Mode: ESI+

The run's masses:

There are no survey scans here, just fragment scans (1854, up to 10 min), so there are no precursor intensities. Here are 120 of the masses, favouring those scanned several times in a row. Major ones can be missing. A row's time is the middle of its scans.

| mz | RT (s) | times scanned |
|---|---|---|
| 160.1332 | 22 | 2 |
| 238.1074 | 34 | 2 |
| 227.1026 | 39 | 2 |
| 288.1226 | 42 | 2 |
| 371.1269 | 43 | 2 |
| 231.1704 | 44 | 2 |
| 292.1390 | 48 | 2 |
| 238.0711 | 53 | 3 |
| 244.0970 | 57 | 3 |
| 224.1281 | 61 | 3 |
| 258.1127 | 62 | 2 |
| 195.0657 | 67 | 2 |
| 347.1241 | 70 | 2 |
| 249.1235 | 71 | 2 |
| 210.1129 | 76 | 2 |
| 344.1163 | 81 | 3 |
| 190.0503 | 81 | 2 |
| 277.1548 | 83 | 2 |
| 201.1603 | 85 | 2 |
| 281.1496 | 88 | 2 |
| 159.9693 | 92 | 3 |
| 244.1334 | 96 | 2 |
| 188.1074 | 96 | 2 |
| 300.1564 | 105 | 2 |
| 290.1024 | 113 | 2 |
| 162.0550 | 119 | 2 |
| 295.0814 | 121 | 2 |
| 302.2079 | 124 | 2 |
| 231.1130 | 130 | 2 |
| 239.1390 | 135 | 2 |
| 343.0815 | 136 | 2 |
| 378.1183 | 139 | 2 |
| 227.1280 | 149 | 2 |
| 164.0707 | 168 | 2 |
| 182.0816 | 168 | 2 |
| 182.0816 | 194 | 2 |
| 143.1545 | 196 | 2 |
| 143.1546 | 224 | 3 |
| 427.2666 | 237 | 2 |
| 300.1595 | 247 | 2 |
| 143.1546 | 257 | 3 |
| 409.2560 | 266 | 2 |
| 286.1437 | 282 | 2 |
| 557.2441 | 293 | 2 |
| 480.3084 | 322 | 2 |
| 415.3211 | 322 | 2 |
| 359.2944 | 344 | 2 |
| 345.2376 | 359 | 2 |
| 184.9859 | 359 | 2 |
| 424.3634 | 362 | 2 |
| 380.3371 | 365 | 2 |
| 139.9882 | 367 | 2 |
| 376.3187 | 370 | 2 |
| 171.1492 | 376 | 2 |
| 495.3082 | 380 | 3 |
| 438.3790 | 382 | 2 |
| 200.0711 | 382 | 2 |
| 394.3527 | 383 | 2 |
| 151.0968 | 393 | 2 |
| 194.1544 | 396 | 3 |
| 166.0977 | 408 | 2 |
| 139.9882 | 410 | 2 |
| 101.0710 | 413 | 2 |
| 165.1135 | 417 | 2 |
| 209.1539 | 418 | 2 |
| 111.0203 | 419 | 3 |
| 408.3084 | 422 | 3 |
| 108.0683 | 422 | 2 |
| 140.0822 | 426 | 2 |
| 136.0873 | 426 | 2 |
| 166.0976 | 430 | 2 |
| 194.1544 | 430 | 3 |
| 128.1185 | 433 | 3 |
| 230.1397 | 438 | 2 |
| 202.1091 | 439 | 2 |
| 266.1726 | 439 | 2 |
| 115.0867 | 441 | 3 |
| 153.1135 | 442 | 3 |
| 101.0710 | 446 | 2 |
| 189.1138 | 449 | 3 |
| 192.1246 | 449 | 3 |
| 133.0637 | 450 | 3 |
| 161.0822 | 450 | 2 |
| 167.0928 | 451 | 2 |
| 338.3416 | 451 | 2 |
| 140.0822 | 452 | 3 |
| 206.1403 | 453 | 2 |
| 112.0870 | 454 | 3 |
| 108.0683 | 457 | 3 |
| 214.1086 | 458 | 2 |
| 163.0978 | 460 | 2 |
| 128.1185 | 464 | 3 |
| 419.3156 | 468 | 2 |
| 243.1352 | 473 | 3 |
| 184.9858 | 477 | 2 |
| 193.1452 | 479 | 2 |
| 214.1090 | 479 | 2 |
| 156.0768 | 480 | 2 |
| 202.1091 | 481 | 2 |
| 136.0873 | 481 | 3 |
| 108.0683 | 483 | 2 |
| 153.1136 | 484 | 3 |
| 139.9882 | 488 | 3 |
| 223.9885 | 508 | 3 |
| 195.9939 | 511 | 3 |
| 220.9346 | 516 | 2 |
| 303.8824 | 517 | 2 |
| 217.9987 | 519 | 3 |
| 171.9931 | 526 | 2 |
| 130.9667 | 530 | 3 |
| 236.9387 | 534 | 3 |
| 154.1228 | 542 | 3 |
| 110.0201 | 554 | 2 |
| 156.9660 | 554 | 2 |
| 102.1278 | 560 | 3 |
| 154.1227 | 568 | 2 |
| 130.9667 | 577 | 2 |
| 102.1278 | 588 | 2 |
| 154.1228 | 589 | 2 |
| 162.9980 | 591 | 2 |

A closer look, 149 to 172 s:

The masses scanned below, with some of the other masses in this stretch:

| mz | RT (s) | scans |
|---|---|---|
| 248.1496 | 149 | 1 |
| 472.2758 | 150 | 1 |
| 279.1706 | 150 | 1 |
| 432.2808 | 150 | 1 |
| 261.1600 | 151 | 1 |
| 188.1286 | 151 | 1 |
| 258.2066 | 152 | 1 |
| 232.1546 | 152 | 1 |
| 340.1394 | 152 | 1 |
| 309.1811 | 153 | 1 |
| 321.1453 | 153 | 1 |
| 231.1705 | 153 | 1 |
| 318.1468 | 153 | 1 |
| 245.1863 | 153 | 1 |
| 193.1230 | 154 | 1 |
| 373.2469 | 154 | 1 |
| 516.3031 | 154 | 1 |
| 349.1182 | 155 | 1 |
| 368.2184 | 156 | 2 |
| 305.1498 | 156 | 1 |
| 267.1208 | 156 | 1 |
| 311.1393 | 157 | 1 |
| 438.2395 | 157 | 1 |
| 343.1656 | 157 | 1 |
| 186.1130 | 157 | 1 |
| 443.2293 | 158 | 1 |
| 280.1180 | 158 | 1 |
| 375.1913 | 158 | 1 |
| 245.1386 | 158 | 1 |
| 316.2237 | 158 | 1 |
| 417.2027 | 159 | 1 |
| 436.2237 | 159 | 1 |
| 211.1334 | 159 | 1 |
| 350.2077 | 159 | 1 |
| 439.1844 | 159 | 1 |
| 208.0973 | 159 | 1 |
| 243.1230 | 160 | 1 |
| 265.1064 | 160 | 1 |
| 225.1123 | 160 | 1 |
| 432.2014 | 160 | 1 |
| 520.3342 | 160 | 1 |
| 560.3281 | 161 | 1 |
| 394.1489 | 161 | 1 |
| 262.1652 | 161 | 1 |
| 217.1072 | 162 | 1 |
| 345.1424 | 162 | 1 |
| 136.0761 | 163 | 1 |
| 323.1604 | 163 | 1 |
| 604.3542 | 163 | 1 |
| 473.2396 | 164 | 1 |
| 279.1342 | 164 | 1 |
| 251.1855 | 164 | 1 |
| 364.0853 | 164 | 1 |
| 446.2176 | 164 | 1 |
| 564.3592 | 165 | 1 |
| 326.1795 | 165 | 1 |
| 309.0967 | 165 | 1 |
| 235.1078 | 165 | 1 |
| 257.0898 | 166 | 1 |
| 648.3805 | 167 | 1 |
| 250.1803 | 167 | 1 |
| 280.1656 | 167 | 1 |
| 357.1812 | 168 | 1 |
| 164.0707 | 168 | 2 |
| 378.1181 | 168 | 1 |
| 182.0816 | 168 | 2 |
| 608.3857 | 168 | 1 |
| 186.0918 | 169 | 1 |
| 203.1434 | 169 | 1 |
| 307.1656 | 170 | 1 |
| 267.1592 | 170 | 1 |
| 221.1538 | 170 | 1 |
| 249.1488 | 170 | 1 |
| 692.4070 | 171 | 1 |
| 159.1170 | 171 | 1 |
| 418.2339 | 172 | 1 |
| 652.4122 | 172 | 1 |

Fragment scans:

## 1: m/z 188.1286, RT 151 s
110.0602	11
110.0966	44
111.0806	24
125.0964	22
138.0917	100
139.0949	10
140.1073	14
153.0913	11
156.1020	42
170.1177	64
C9H18NO3+; most likely C9H17NO3 as [M+H]+. No structure assigned.
Peaks:
  110.0602 C6H8NO+
  110.0966 C7H12N+ loss of C2H6O3
  111.0806 C7H11O+ loss of C2H7NO2
  125.0964 C8H13O+ loss of CH5NO2
  138.0917 C8H12NO+
  140.1073 C8H14NO+ loss of CH4O2
  153.0913 C9H13O2+ loss of H2O + NH3
  156.1020 C8H14NO2+ loss of CH4O
  170.1177 C9H16NO2+ loss of H2O

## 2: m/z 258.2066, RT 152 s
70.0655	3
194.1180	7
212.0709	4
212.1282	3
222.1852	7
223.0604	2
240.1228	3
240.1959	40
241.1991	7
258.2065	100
C14H28NO3+; most likely C14H27NO3 as [M+H]+. No structure assigned.
Peaks:
  70.0655 C4H8N+ loss of C10H20O3
  222.1852 C14H24NO+ loss of 2 H2O
  240.1959 C14H26NO2+ loss of H2O
  258.2065 precursor
Candidates for C14H27NO3 [M+H]+, with the chance of each:
  CC1NC(CCCCCCCC(=O)O)CCC1O (0.20)
  none of these (0.80)

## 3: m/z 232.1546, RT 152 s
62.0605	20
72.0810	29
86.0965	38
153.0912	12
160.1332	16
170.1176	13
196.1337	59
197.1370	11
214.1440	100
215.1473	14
Composition C11H22NO4+; not identified further.
Peaks:
  62.0605 C2H8NO+ loss of C9H14O3
  72.0810 C4H10N+ loss of C7H12O4
  86.0965 C5H12N+ loss of C6H10O4
  153.0912 C9H13O2+
  160.1332 C8H18NO2+ loss of C3H4O2
  170.1176 C9H16NO2+ loss of C2H6O2
  196.1337 C11H18NO2+ loss of 2 H2O
  214.1440 C11H20NO3+ loss of H2O

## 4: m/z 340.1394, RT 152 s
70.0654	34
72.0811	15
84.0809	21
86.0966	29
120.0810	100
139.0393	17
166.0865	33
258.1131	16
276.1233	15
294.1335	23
C16H22NO7+; most likely C16H21NO7 as [M+H]+. No structure assigned. Likely class: Carboxylic acids and derivatives.
Peaks:
  70.0654 C4H8N+
  72.0811 C4H10N+
  84.0809 C5H10N+
  86.0966 C5H12N+
  120.0810 C8H10N+
  139.0393 C7H7O3+
  166.0865 C9H12NO2+ loss of C7H10O5
  258.1131 C15H16NO3+
  276.1233 C15H18NO4+ loss of CH2O2 + H2O
  294.1335 C15H20NO5+ loss of CH2O2
Candidates for C16H21NO7 [M+H]+, with the chance of each:
  O=C(O)C(Cc1ccccc1)NC(=O)C1(O)CC(O)C(O)C(O)C1 (in silico) (0.20)
  none of these (0.80)

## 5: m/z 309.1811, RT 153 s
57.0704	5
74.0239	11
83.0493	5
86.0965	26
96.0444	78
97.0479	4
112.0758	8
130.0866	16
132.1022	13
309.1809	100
Best ion formula, uncertain: C16H25N2O4+. Likely class: Carboxylic acids and derivatives.
Peaks:
  57.0704 C4H9+
  74.0239 C2H4NO2+
  83.0493 C5H7O+
  86.0965 C5H12N+
  96.0444 C5H6NO+
  112.0758 C6H10NO+ loss of C10H15NO3
  130.0866 C6H12NO2+ loss of C10H13NO2
  132.1022 C6H14NO2+ loss of C10H11NO2
  309.1809 precursor

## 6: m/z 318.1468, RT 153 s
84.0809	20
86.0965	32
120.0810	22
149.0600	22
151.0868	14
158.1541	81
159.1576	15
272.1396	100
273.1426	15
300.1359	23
Precursor loses H2O to 300.1359. Small ions: 158.1541 C9H20NO+, 151.0868 C8H11N2O+, 120.0810 C8H10N+, 86.0965 C5H12N+, 84.0809 C5H10N+.

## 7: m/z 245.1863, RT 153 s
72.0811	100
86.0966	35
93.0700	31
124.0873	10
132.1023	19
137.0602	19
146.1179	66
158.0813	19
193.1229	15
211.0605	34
C12H25N2O3+; most likely C12H24N2O3 as [M+H]+. No structure assigned. Likely class: Carboxylic acids and derivatives.
Peaks:
  72.0811 C4H10N+ loss of C8H15NO3
  86.0966 C5H12N+ loss of C7H13NO3
  93.0700 C7H9+
  132.1023 C6H14NO2+ loss of C6H11NO
  146.1179 C7H16NO2+ loss of C5H9NO
  158.0813 C7H12NO3+ loss of C5H13N
Candidates for C12H24N2O3 [M+H]+, with the chance of each:
  COC(=O)C(CC(C)C)NC(=O)C(N)C(C)C (0.17)
  none of these (0.83)

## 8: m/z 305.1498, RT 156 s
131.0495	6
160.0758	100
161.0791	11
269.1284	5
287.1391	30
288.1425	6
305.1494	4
Composition C16H21N2O4+; not identified further. Likely class: Indoles and derivatives.
Peaks:
  131.0495 C9H7O+ loss of C7H14N2O3
  160.0758 C10H10NO+ loss of C6H11NO3
  269.1284 C16H17N2O2+ loss of 2 H2O
  287.1391 C16H19N2O3+ loss of H2O
  305.1494 precursor

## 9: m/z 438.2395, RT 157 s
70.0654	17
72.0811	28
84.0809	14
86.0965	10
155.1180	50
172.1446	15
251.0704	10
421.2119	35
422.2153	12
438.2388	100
[M+H]+ of C25H31N3O4. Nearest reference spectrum Lunarine, O=C1CCC23C=CC(O)=NCCCCNCCCN=C(O)C=Cc4ccc(c2c4)OC3C1; the fit is partial, so an isomer is as likely. Class: Organoheterocyclic compounds > Coumarans.
Peaks:
  70.0654 C4H8N+
  72.0811 C4H10N+
  84.0809 C5H10N+
  155.1180 C8H15N2O+
  172.1446 C8H18N3O+
  251.0704 C16H11O3+ loss of C9H21N3O
  421.2119 C25H29N2O4+ loss of NH3
  438.2388 precursor

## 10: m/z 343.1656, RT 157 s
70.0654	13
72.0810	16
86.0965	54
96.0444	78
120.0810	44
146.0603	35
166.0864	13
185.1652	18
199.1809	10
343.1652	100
Best ion formula, uncertain: C19H23N2O4+. Another ion of the same compound would help confirm this.
Peaks:
  70.0654 C4H8N+
  72.0810 C4H10N+
  86.0965 C5H12N+
  96.0444 C5H6NO+
  120.0810 C8H10N+
  146.0603 C9H8NO+ loss of C10H15NO3
  166.0864 C9H12NO2+ loss of C10H11NO2
  343.1652 precursor

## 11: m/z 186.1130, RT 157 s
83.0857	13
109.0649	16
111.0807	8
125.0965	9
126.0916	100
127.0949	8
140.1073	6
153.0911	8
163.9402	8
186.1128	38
C9H16NO3+; most likely C9H15NO3 as [M+H]+. No structure assigned.
Peaks:
  83.0857 C6H11+ loss of C3H5NO3
  109.0649 C7H9O+ loss of C2H7NO2
  111.0807 C7H11O+ loss of C2H5NO2
  125.0965 C8H13O+ loss of CH3NO2
  126.0916 C7H12NO+ loss of C2H4O2
  140.1073 C8H14NO+ loss of CH2O2
  186.1128 precursor

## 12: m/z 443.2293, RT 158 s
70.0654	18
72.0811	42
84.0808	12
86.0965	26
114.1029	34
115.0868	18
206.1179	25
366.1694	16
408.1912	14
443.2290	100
Best ion formula, uncertain: C23H31N4O5+.
Peaks:
  70.0654 C4H8N+
  72.0811 C4H10N+
  84.0808 C5H10N+
  86.0965 C5H12N+
  114.1029 C5H12N3+
  115.0868 C5H11N2O+
  206.1179 C12H16NO2+
  408.1912 C23H26N3O4+ loss of H2O + NH3
  443.2290 precursor

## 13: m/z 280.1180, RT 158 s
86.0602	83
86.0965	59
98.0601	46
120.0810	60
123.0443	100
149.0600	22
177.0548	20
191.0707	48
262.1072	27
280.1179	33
Composition C14H18NO5+; not identified further.
Peaks:
  86.0602 C4H8NO+ loss of C10H10O4
  86.0965 C5H12N+ loss of C9H6O5
  98.0601 C5H8NO+ loss of C9H10O4
  120.0810 C8H10N+ loss of C6H8O5
  123.0443 C7H7O2+ loss of C7H11NO3
  149.0600 C9H9O2+ loss of C5H9NO3
  177.0548 C10H9O3+ loss of C4H9NO2
  191.0707 C11H11O3+ loss of C3H7NO2
  262.1072 C14H16NO4+ loss of H2O
  280.1179 precursor

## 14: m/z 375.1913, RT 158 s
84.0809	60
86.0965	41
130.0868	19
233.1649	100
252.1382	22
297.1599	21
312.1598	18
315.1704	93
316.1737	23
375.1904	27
C20H27N2O5+ fits the precursor's mass; [M+H]+ of C20H26N2O5. Structure not assigned.
Peaks:
  84.0809 C5H10N+
  86.0965 C5H12N+
  130.0868 C6H12NO2+
  233.1649 C14H21N2O+ loss of C6H6O4
  252.1382 C17H18NO+ loss of C3H9NO4
  297.1599 C18H21N2O2+ loss of C2H6O3
  312.1598 C19H22NO3+ loss of CH5NO2
  315.1704 C18H23N2O3+ loss of C2H4O2
  375.1904 precursor

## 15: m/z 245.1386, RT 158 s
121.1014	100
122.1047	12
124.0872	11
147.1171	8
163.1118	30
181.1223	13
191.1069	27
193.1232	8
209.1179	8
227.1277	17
C12H21O5+; most likely C12H20O5 as [M+H]+. No structure assigned.
Peaks:
  121.1014 C9H13+ loss of C3H8O5
  147.1171 C11H15+
  163.1118 C11H15O+
  181.1223 C11H17O2+ loss of CH2O2 + H2O
  191.1069 C12H15O2+ loss of 3 H2O
  209.1179 C12H17O3+ loss of 2 H2O
  227.1277 C12H19O4+ loss of H2O

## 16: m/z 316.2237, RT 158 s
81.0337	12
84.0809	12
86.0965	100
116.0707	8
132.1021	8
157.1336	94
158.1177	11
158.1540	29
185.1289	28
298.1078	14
C15H30N3O4+; most likely C15H29N3O4 as [M+H]+. No structure assigned.
Peaks:
  81.0337 C5H5O+
  84.0809 C5H10N+
  86.0965 C5H12N+
  116.0707 C5H10NO2+
  132.1021 C6H14NO2+ loss of C9H16N2O2
  157.1336 C8H17N2O+ loss of C7H13NO3
  158.1177 C8H16NO2+ loss of C7H14N2O2
  158.1540 C9H20NO+ loss of C6H10N2O3
  185.1289 C9H17N2O2+ loss of C6H13NO2
Candidates for C15H29N3O4 [M+H]+, with the chance of each:
  Ala-Ile-Ile, CCC(C)C(NC(=O)C(NC(=O)C(C)N)C(C)CC)C(=O)O (0.08)
  Ala-Ile-Leu, CCC(C)C(NC(=O)C(C)N)C(=O)NC(CC(C)C)C(=O)O (0.06)
  Ala-Leu-Ile, CCC(C)C(NC(=O)C(CC(C)C)NC(=O)C(C)N)C(=O)O (0.05)
  Ala-Leu-Leu, CC(C)CC(NC(=O)C(CC(C)C)NC(=O)C(C)N)C(=O)O (0.03)
  none of these (0.78)

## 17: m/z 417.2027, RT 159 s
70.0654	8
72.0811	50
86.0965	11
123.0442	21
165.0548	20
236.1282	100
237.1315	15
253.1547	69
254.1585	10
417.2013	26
C22H29N2O6+; most likely C22H28N2O6 as [M+H]+. No structure assigned. Likely class: Phenols.
Peaks:
  70.0654 C4H8N+
  72.0811 C4H10N+
  86.0965 C5H12N+
  123.0442 C7H7O2+
  165.0548 C9H9O3+
  236.1282 C13H18NO3+ loss of C9H11NO3
  253.1547 C13H21N2O3+ loss of C9H8O3
  417.2013 precursor
Candidates for C22H28N2O6 [M+H]+, with the chance of each:
  O=C(CCc1ccc(O)c(O)c1)NCCCCNC(=O)CCc1ccc(O)c(O)c1 (in silico) (0.20)
  O=C(CCc1ccc(O)cc1O)NCCCCNC(=O)CCc1ccc(O)cc1O (0.04)
  none of these (0.76)

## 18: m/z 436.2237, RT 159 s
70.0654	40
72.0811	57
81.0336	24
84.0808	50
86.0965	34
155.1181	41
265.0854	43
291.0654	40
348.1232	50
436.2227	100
C25H30N3O4+; most likely C25H29N3O4 as [M+H]+. No structure assigned.
Peaks:
  70.0654 C4H8N+
  72.0811 C4H10N+
  81.0336 C5H5O+
  84.0808 C5H10N+
  86.0965 C5H12N+
  155.1181 C8H15N2O+
  265.0854 C17H13O3+ loss of C8H17N3O
  291.0654 C18H11O4+ loss of C7H19N3
  348.1232 C21H18NO4+ loss of C4H12N2
  436.2227 precursor
Candidates for C25H29N3O4 [M+H]+, with the chance of each:
  Cadabicine, O=C1C=Cc2ccc(O)c(c2)Oc2ccc(cc2)C=CC(=O)NCCCNCCCCN1 (0.19)
  O=C1C=Cc2ccc(cc2)Oc2cc(ccc2O)C=CC(=O)NCCCNCCCCN1 (in silico) (0.06)
  none of these (0.75)

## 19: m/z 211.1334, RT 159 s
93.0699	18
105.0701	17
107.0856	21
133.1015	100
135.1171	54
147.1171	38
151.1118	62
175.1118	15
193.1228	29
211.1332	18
[M+H]+ of C12H18O3. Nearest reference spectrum Jasmonic acid, CCC=CCC1C(=O)CCC1CC(=O)O; the fit is partial, so an isomer is as likely. Belongs to Lipids and lipid-like molecules / Fatty Acyls.
Peaks:
  93.0699 C7H9+ loss of C5H10O3
  105.0701 C8H9+ loss of C4H10O3
  107.0856 C8H11+ loss of C4H8O3
  133.1015 C10H13+ loss of C2H6O3
  147.1171 C11H15+ loss of CH2O2 + H2O
  151.1118 C10H15O+ loss of C2H4O2
  175.1118 C12H15O+ loss of 2 H2O
  193.1228 C12H17O2+ loss of H2O
  211.1332 precursor

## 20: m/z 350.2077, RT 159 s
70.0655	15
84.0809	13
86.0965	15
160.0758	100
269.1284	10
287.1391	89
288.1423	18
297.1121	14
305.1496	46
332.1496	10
C18H28N3O4+; most likely C18H24N2O4 as [M+NH4]+. No structure assigned.
Peaks:
  70.0655 C4H8N+
  84.0809 C5H10N+
  86.0965 C5H12N+
  160.0758 C10H10NO+ loss of C8H18N2O3
  269.1284 C16H17N2O2+
  287.1391 C16H19N2O3+
  305.1496 C16H21N2O4+ loss of C2H7N

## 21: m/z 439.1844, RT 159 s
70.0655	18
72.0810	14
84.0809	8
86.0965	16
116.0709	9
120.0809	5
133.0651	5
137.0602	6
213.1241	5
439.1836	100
Elutes with scan 17, and together they fit one molecule, C22H28N2O6, as [M+H]+ there and [M+Na]+ here. The ion is then C22H28N2NaO6+.
Peaks:
  70.0655 C4H8N+
  72.0810 C4H10N+
  84.0809 C5H10N+
  86.0965 C5H12N+
  116.0709 C5H10NO2+
  120.0809 C8H10N+
  133.0651 C9H9O+
  137.0602 C8H9O2+
  213.1241 C10H17N2O3+
  439.1836 precursor

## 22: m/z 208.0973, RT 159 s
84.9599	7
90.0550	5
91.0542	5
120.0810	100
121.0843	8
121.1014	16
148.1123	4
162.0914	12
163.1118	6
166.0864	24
C11H13NO3, [M+H]+: N-acetylphenylalanine or an isomer (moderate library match). CC(=O)NC(Cc1ccccc1)C(=O)O. Belongs to Organic acids and derivatives > Carboxylic acids and derivatives.
Peaks:
  120.0810 C8H10N+ loss of C3H4O3
  162.0914 C10H12NO+ loss of CH2O2
  166.0864 C9H12NO2+ loss of C2H2O

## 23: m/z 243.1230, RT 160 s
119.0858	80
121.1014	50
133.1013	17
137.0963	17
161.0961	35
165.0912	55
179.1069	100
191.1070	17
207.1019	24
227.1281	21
Formula C12H18O5 ([M+H]+), rings plus double bonds: 4. No structure assigned.
Peaks:
  119.0858 C9H11+ loss of C3H8O5
  121.1014 C9H13+ loss of C3H6O5
  133.1013 C10H13+ loss of C2H6O5
  137.0963 C9H13O+ loss of C3H6O4
  161.0961 C11H13O+
  165.0912 C10H13O2+ loss of C2H6O3
  179.1069 C11H15O2+ loss of CH2O2 + H2O
  207.1019 C12H15O3+ loss of 2 H2O

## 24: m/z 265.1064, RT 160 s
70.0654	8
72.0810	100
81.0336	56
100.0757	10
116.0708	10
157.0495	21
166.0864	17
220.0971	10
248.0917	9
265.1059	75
Small ions: 116.0708 C5H10NO2+, 100.0757 C5H10NO+, 81.0336 C5H5O+, 72.0810 C4H10N+, 70.0654 C4H8N+.

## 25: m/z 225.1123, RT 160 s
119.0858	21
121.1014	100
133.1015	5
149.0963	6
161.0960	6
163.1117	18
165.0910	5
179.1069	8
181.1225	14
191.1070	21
Elutes with scan 23, and together they fit one molecule, C12H18O5, as [M+H]+ there and [M+H-H2O]+ here. That would make the ion C12H17O4+.
Peaks:
  119.0858 C9H11+ loss of C3H6O4
  121.1014 C9H13+ loss of C3H4O4
  149.0963 C10H13O+ loss of C2H4O3
  161.0960 C11H13O+ loss of CH2O2 + H2O
  163.1117 C11H15O+ loss of CH2O3
  165.0910 C10H13O2+ loss of C2H4O2
  179.1069 C11H15O2+ loss of CH2O2
  181.1225 C11H17O2+ loss of CO2

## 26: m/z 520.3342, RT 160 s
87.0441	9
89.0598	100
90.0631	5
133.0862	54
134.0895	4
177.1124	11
undecaethylene glycol, C22H46O12, [M+NH4]+, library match (level 2). SMILES OCCOCCOCCOCCOCCOCCOCCOCCOCCOCCOCCO. Class: Organic oxygen compounds / Organooxygen compounds.
Peaks:
  87.0441 C4H7O2+
  89.0598 C4H9O2+
  133.0862 C6H13O3+
  177.1124 C8H17O4+

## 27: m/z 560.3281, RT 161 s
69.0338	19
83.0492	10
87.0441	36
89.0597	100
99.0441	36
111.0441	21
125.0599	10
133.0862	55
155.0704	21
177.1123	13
C24H50NO13+; most likely C24H46O13 as [M+NH4]+. No structure assigned.
Peaks:
  69.0338 C4H5O+
  83.0492 C5H7O+
  87.0441 C4H7O2+
  89.0597 C4H9O2+
  99.0441 C5H7O2+
  111.0441 C6H7O2+
  125.0599 C7H9O2+
  133.0862 C6H13O3+
  155.0704 C8H11O3+
  177.1123 C8H17O4+

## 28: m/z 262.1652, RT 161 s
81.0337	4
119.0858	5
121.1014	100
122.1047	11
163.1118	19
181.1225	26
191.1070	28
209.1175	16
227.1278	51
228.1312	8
Elutes with scan 15, and the two masses fit one molecule, C12H20O5, as [M+H]+ there and [M+NH4]+ here. So this ion is probably C12H24NO5+.
Peaks:
  81.0337 C5H5O+
  119.0858 C9H11+
  121.1014 C9H13+
  163.1118 C11H15O+
  181.1225 C11H17O2+
  191.1070 C12H15O2+
  209.1175 C12H17O3+ loss of 2 H2O + NH3
  227.1278 C12H19O4+ loss of H2O + NH3

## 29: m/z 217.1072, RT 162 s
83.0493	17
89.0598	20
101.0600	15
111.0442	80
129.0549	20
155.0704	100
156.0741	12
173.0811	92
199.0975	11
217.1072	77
Composition C10H17O5+; not identified further.
Peaks:
  83.0493 C5H7O+ loss of C5H10O4
  89.0598 C4H9O2+ loss of C6H8O3
  101.0600 C5H9O2+ loss of C5H8O3
  111.0442 C6H7O2+ loss of C4H10O3
  129.0549 C6H9O3+ loss of C4H8O2
  155.0704 C8H11O3+ loss of C2H6O2
  173.0811 C8H13O4+ loss of C2H4O
  199.0975 C10H15O4+ loss of H2O
  217.1072 precursor

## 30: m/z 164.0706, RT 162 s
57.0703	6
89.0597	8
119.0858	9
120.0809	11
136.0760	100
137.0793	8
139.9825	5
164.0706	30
Composition C9H10NO2+; not identified further.
Peaks:
  120.0809 C8H10N+ loss of CO2
  136.0760 C8H10NO+ loss of CO
  164.0706 precursor

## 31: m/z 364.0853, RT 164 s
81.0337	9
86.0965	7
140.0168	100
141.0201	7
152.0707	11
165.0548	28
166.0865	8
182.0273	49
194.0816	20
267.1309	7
C17H18NO6S+; most likely C17H17NO6S as [M+H]+. No structure assigned.
Peaks:
  81.0337 C5H5O+
  86.0965 C5H12N+
  140.0168 C6H6NOS+
  152.0707 C8H10NO2+
  165.0548 C9H9O3+ loss of C8H9NO3S
  166.0865 C9H12NO2+ loss of C8H6O4S
  182.0273 C8H8NO2S+ loss of C9H10O4
  194.0816 C10H12NO3+ loss of C7H6O3S

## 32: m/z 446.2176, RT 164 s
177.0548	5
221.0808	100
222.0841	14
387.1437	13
Best ion formula, uncertain: C24H32NO7+.
Peaks:
  177.0548 C10H9O3+
  221.0808 C12H13O4+
  387.1437 C21H23O7+ loss of C3H9N

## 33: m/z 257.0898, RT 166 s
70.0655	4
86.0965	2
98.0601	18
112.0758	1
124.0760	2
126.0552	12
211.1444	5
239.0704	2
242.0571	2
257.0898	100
Composition C12H14N2NaO3+; not identified further. Another ion of the same compound would help confirm this.
Peaks:
  70.0655 C4H8N+ loss of C8H6NNaO3
  98.0601 C5H8NO+ loss of C7H6NNaO2
  112.0758 C6H10NO+ loss of C6H4NNaO2
  124.0760 C7H10NO+ loss of C5H4NNaO2
  126.0552 C6H8NO2+ loss of C6H6NNaO
  257.0898 precursor

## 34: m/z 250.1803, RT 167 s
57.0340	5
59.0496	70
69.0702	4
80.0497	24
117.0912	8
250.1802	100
Composition C15H24NO2+; not identified further.
Peaks:
  57.0340 C3H5O+ loss of C12H19NO
  59.0496 C3H7O+ loss of C12H17NO
  69.0702 C5H9+ loss of C10H15NO2
  80.0497 C5H6N+ loss of C10H18O2
  117.0912 C6H13O2+ loss of C9H11N
  250.1802 precursor
Candidates for C15H24NO2 [M]+, with the chance of each:
  10-pyridin-1-ium-1-yldecanoic acid, O=C(O)CCCCCCCCC[n+]1ccccc1 (0.42)
  none of these (0.58)

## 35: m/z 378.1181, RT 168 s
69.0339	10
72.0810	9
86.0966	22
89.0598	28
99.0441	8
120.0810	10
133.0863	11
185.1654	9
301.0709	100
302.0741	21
Best ion formula, uncertain: C18H20NO8+.
Peaks:
  69.0339 C4H5O+
  89.0598 C4H9O2+
  99.0441 C5H7O2+
  133.0863 C6H13O3+
  301.0709 C16H13O6+ loss of C2H7NO2

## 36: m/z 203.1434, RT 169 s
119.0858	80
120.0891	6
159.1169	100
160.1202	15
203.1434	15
Composition C14H19O+; not identified further.
Peaks:
  119.0858 C9H11+ loss of C5H8O
  159.1169 C12H15+ loss of C2H4O
  203.1434 precursor

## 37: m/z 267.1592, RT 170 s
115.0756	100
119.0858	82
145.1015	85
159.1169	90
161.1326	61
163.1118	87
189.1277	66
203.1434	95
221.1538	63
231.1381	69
Composition C15H23O4+; not identified further.
Peaks:
  115.0756 C6H11O2+ loss of C9H12O2
  119.0858 C9H11+ loss of C6H12O4
  145.1015 C11H13+ loss of C4H10O4
  159.1169 C12H15+ loss of C3H8O4
  161.1326 C12H17+ loss of C3H6O4
  163.1118 C11H15O+ loss of C4H8O3
  189.1277 C13H17O+ loss of C2H6O3
  203.1434 C14H19O+ loss of CH2O2 + H2O
  221.1538 C14H21O2+ loss of CH2O2
  231.1381 C15H19O2+ loss of 2 H2O

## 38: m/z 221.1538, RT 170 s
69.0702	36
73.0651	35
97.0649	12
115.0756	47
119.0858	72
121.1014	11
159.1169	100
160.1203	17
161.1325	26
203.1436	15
Composition C14H21O2+; not identified further.
Peaks:
  69.0702 C5H9+ loss of C9H12O2
  73.0651 C4H9O+ loss of C10H12O
  97.0649 C6H9O+ loss of C8H12O
  115.0756 C6H11O2+ loss of C8H10
  119.0858 C9H11+ loss of C5H10O2
  121.1014 C9H13+ loss of C5H8O2
  159.1169 C12H15+ loss of C2H6O2
  161.1325 C12H17+ loss of C2H4O2
  203.1436 C14H19O+ loss of H2O

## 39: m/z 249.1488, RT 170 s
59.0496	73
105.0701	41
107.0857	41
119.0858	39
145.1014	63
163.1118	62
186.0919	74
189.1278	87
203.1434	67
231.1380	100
Composition C15H21O3+; not identified further.
Peaks:
  59.0496 C3H7O+ loss of C12H14O2
  105.0701 C8H9+ loss of C7H12O3
  107.0857 C8H11+ loss of C7H10O3
  119.0858 C9H11+ loss of C6H10O3
  145.1014 C11H13+ loss of C4H8O3
  163.1118 C11H15O+ loss of C4H6O2
  189.1278 C13H17O+ loss of C2H4O2
  203.1434 C14H19O+ loss of CH2O2
  231.1380 C15H19O2+ loss of H2O

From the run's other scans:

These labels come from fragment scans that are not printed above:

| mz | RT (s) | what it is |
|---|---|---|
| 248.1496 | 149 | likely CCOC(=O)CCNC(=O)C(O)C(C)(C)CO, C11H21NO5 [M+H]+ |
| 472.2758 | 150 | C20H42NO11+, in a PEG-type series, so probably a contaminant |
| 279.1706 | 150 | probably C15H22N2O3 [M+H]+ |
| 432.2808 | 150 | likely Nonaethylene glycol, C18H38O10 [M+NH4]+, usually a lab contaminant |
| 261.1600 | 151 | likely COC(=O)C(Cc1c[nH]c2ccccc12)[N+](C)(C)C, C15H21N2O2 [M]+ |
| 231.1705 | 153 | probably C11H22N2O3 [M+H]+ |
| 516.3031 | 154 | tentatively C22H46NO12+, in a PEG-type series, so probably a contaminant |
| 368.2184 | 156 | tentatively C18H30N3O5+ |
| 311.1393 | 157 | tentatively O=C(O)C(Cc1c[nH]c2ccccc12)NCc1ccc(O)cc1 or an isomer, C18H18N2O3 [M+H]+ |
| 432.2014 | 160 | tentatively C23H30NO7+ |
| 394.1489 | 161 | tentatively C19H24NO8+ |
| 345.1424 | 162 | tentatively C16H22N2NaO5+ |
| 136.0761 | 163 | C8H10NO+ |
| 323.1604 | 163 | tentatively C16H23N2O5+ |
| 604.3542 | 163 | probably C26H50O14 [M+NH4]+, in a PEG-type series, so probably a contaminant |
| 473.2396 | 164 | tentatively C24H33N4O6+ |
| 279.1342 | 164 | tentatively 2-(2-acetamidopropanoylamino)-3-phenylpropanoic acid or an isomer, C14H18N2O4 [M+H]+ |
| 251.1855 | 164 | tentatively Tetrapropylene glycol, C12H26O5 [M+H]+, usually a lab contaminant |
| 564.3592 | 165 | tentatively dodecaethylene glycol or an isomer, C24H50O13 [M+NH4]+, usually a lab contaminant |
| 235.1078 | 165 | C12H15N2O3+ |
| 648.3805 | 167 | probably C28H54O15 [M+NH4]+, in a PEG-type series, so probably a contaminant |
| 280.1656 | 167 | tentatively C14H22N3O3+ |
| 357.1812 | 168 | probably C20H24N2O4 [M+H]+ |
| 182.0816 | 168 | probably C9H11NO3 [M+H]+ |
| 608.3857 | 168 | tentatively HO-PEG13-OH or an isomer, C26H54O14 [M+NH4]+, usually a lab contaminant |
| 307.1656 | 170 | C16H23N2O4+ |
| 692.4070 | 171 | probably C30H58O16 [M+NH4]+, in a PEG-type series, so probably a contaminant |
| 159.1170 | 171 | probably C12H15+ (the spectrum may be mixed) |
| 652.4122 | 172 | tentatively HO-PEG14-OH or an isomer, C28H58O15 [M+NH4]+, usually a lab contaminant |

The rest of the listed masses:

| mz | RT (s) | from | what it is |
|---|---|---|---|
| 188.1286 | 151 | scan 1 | probably C9H17NO3 [M+H]+ |
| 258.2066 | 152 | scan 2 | probably C14H27NO3 [M+H]+ |
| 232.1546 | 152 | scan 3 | C11H22NO4+ |
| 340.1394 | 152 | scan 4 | probably C16H21NO7 [M+H]+ |
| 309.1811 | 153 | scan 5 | tentatively C16H25N2O4+ |
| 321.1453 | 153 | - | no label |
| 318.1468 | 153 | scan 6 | no label |
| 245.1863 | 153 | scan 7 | probably C12H24N2O3 [M+H]+ |
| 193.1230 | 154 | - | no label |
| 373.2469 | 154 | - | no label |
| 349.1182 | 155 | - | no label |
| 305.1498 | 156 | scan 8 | C16H21N2O4+ |
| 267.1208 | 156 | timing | probably [M+Na]+ of the molecule that gives 245.1386 (C12H20O5) |
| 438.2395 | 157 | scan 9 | tentatively Lunarine or an isomer, C25H31N3O4 [M+H]+ |
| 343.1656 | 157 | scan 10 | tentatively C19H23N2O4+ |
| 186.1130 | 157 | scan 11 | probably C9H15NO3 [M+H]+ |
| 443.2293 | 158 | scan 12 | tentatively C23H31N4O5+ |
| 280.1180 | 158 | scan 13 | C14H18NO5+ |
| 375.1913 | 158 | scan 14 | probably C20H26N2O5 [M+H]+ |
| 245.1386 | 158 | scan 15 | probably C12H20O5 [M+H]+ |
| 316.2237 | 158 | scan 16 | probably C15H29N3O4 [M+H]+ |
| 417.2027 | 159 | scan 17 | probably C22H28N2O6 [M+H]+ |
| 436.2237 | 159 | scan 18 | probably C25H29N3O4 [M+H]+ |
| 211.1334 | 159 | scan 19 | tentatively Jasmonic acid or an isomer, C12H18O3 [M+H]+ |
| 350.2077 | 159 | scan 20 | probably C18H24N2O4 [M+NH4]+ |
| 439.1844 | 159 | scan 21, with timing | probably [M+Na]+ of the molecule that gives 417.2027 (C22H28N2O6) |
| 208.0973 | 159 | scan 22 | tentatively N-acetylphenylalanine or an isomer, C11H13NO3 [M+H]+ |
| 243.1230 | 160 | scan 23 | probably C12H18O5 [M+H]+ |
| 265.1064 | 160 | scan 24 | no label |
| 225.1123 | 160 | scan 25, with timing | probably [M+H-H2O]+ of the molecule that gives 243.1230 (C12H18O5) |
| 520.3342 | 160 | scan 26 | putatively undecaethylene glycol, C22H46O12 [M+NH4]+, usually a lab contaminant |
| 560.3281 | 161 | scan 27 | probably C24H46O13 [M+NH4]+, in a PEG-type series, so probably a contaminant |
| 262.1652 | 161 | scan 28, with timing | probably [M+NH4]+ of the molecule that gives 245.1386 (C12H20O5) |
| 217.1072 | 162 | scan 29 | C10H17O5+ |
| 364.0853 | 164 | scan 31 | probably C17H17NO6S [M+H]+ |
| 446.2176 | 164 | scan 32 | tentatively C24H32NO7+ |
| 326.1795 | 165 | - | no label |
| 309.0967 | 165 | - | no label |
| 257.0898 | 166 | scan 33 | probably C12H14N2NaO3+ |
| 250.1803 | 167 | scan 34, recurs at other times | C15H24NO2+ (perhaps background, or a peak's tail) |
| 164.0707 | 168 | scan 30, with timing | probably [M+H-H2O]+ of the molecule that gives 182.0816 (C9H11NO3) |
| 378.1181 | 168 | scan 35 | tentatively C18H20NO8+ |
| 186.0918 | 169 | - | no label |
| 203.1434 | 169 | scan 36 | C14H19O+ |
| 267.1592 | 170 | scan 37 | C15H23O4+ |
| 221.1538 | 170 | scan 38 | C14H21O2+ |
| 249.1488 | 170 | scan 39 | C15H21O3+ |
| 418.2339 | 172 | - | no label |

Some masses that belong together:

- At 158 s, 3 masses probably come from one molecule, C12H20O5: 245.1386 [M+H]+, 267.1208 [M+Na]+ and 262.1652 [M+NH4]+.
- At 159 s, 2 masses probably come from one molecule, C22H28N2O6: 417.2027 [M+H]+ and 439.1844 [M+Na]+.
- At 160 s, 2 masses probably come from one molecule, C12H18O5: 243.1230 [M+H]+ and 225.1123 [M+H-H2O]+.
- At 168 s, 2 masses probably come from one molecule, C9H11NO3: 182.0816 [M+H]+ and 164.0707 [M+H-H2O]+.